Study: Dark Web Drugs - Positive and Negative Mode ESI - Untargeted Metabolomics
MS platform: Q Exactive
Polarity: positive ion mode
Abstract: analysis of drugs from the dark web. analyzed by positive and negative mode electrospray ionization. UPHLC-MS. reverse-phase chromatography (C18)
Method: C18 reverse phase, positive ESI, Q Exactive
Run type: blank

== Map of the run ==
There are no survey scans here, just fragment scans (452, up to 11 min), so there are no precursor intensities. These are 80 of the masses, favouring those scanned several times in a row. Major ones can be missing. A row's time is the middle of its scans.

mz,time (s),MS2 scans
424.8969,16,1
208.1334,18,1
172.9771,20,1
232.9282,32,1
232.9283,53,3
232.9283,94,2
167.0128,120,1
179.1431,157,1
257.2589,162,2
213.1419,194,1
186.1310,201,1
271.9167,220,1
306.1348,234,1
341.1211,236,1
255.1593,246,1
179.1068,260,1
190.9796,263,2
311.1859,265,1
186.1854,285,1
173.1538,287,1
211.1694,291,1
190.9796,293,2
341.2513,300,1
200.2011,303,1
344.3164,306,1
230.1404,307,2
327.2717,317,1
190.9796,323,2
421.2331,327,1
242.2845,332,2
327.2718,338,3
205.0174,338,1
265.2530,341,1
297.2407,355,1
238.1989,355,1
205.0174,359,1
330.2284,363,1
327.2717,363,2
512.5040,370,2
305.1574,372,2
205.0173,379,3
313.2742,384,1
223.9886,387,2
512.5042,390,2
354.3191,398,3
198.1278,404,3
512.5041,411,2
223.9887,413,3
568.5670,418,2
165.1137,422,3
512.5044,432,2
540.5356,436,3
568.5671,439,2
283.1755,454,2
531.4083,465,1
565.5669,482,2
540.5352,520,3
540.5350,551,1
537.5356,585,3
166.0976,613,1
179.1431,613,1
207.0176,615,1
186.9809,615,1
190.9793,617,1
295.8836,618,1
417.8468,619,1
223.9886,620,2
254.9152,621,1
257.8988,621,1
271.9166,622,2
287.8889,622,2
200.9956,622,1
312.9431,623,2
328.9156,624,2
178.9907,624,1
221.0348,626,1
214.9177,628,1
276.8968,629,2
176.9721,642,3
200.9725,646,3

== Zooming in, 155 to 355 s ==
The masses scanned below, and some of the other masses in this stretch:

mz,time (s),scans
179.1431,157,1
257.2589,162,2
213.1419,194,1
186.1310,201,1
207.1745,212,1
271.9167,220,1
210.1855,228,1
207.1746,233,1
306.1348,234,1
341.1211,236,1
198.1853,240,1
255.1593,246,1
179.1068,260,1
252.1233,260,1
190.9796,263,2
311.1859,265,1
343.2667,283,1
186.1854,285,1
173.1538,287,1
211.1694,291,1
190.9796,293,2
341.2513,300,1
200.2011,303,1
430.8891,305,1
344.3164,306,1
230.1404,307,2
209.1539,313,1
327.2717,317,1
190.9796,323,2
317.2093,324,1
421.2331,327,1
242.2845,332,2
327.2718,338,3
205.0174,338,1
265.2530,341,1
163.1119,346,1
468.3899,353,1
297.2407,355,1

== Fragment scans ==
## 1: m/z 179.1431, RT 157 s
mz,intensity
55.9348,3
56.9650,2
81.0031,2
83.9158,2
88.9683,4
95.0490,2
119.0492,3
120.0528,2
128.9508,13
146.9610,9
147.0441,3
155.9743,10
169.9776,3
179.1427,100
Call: Tentative composition C12H19O+. The call may need more than this one scan.

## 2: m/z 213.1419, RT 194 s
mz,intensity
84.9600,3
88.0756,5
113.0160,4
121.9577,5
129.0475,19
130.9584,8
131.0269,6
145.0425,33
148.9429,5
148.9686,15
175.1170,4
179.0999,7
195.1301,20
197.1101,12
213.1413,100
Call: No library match. No confident formula. Mass differences fit H2O to 195.1301.

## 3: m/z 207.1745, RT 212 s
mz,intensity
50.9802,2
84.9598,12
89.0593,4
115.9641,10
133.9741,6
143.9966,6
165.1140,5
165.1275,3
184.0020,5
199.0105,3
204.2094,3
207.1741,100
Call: Tentative composition C14H23O+. The call may need more than this one scan.

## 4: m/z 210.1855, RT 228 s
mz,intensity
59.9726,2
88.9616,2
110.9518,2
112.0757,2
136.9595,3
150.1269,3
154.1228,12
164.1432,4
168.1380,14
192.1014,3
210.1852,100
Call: Likely formula C13H23NO ([M+H]+, ion C13H24NO+).
Peak assignments:
112.0757: C6H10NO+ (loss of C7H14)
150.1269: C10H16N+ (loss of C3H8O)
154.1228: C9H16NO+ (loss of C4H8)
164.1432: C11H18N+ (loss of C2H6O)
168.1380: C10H18NO+ (loss of C3H6)
210.1852: C13H24NO+ precursor

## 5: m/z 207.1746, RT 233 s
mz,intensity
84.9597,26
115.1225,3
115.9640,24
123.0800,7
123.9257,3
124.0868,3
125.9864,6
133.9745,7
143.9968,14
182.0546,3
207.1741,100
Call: Tentative composition C14H23O+. The call may need more than this one scan.

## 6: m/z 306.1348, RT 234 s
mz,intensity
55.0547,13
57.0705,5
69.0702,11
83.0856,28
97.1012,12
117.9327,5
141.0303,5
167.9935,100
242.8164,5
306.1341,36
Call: Tentative composition C17H24NS2+.
Peak assignments:
55.0547: C4H7+
57.0705: C4H9+
69.0702: C5H9+
83.0856: C6H11+
97.1012: C7H13+
167.9935: C7H6NS2+
306.1341: C17H24NS2+ precursor

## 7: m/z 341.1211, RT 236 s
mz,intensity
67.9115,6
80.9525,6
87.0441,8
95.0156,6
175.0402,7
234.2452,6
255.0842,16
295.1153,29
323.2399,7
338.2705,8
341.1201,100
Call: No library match. Formula candidates: C20H21O3S+ 0.32. Mass differences fit CH2O2 to 295.1153.

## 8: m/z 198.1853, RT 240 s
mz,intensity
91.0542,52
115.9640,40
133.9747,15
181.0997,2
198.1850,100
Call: Tentative composition C12H24NO+. The call may need more than this one scan.

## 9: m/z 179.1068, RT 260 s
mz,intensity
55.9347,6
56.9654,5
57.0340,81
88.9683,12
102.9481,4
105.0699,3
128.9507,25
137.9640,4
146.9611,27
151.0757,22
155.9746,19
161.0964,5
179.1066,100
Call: Tentative composition C11H15O2+. The call may need more than this one scan.
Peak assignments:
57.0340: C3H5O+
105.0699: C8H9+ (loss of C3H6O2)
151.0757: C9H11O2+ (loss of C2H4)
161.0964: C11H13O+ (loss of H2O)
179.1066: C11H15O2+ precursor
Possible structures for C11H14O2 [M+H]+ (probability):
1-(4-ethoxyphenyl)propan-1-one, CCOc1ccc(C(=O)CC)cc1 0.14
5-phenylvaleric acid, O=C(O)CCCCc1ccccc1 0.03
not listed 0.83

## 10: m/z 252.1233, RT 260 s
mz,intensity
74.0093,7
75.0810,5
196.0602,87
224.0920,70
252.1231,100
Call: Likely formula C13H17NO4 ([M+H]+, ion C13H18NO4+).
Peak assignments:
75.0810: C4H11O+
196.0602: C9H10NO4+ (loss of C4H8)
224.0920: C11H14NO4+ (loss of C2H4)
252.1231: C13H18NO4+ precursor
Possible structures for C13H17NO4 [M+H]+ (probability):
CCOC(=O)c1cc(C(=O)OCC)c(C)nc1C 0.47
not listed 0.53

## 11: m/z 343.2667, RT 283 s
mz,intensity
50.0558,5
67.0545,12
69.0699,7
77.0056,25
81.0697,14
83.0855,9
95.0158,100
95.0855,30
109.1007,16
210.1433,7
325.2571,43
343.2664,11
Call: Likely formula C20H38O2S ([M+H]+, ion C20H39O2S+).
Peak assignments:
67.0545: C5H7+
69.0699: C5H9+
77.0056: C2H5OS+
81.0697: C6H9+
83.0855: C6H11+
95.0158: C2H7O2S+
95.0855: C7H11+
109.1007: C8H13+
325.2571: C20H37OS+ (loss of H2O)
343.2664: C20H39O2S+ precursor
Possible structures for C20H38O2S [M+H]+ (probability):
CCCCCC=CCC=CCCCCCCCCS(=O)CCO (in silico) 0.18
not listed 0.82

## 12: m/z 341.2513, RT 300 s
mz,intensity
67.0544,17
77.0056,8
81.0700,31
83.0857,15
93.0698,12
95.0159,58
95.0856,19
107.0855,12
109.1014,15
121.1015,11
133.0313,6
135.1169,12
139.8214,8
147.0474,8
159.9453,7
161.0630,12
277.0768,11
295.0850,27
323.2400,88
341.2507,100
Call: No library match. Formula candidates: C20H37O2S+ 0.33. Mass differences fit H2O to 323.2400.

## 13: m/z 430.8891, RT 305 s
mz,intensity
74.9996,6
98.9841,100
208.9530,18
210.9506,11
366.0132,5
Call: Reads as inorganic or metal-containing ion.

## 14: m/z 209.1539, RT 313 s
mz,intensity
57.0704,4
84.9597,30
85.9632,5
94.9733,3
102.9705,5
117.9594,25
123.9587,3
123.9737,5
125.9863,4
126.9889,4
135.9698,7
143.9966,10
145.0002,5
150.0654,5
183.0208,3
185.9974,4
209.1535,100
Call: Tentative composition C13H21O2+. The call may need more than this one scan.

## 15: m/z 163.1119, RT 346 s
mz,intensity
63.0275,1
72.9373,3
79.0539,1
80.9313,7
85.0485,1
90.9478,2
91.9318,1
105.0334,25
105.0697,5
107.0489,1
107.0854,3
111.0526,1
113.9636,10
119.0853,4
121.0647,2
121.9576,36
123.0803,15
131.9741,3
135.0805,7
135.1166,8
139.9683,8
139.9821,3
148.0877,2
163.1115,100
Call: Tentative composition C11H15O+. The call may need more than this one scan.
Peak assignments:
79.0539: C6H7+ (loss of C5H8O)
105.0334: C7H5O+ (loss of C4H10)
105.0697: C8H9+ (loss of C3H6O)
107.0854: C8H11+ (loss of C3H4O)
119.0853: C9H11+ (loss of C2H4O)
121.0647: C8H9O+ (loss of C3H6)
123.0803: C8H11O+ (loss of C3H4)
135.0805: C9H11O+ (loss of C2H4)
135.1166: C10H15+ (loss of CO)
163.1115: C11H15O+ precursor

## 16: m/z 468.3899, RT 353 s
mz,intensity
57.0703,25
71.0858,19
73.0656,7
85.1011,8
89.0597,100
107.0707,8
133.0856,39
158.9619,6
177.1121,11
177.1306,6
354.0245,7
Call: [M+NH4]+ of C24H50O7; a weak lead is Hexaethylene glycol monododecyl ether, CCCCCCCCCCCCOCCOCCOCCOCCOCCOCCO or something close to it. Likely class: Organooxygen compounds.
Peak assignments:
57.0703: C4H9+
71.0858: C5H11+
73.0656: C4H9O+
85.1011: C6H13+
107.0707: C4H11O3+

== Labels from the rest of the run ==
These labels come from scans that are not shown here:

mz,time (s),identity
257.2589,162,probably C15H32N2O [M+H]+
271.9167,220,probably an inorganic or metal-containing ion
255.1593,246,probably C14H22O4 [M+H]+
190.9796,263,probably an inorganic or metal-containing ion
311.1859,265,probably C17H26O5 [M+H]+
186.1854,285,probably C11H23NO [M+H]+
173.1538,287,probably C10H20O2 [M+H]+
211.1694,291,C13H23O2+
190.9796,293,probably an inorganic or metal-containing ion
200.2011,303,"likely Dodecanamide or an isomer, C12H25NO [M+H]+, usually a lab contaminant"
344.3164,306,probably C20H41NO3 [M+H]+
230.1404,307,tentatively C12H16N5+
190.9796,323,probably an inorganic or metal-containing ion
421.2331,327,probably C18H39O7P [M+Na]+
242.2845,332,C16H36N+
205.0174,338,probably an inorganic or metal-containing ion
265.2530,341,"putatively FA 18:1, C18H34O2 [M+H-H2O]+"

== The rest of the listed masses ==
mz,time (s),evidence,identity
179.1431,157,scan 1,tentatively C12H19O+
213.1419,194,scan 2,no label
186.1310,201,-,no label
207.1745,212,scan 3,tentatively C14H23O+
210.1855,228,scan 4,probably C13H23NO [M+H]+
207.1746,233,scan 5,tentatively C14H23O+
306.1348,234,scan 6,tentatively C17H24NS2+
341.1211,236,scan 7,no label
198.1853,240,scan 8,tentatively C12H24NO+
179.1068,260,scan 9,tentatively C11H15O2+
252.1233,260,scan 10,probably C13H17NO4 [M+H]+
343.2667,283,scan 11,probably C20H38O2S [M+H]+
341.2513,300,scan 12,no label
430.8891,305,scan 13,probably an inorganic or metal-containing ion
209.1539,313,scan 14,tentatively C13H21O2+
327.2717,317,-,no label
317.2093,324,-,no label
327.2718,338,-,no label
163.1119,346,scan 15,tentatively C11H15O+
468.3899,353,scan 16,"tentatively Hexaethylene glycol monododecyl ether or an isomer, C24H50O7 [M+NH4]+, usually a lab contaminant"
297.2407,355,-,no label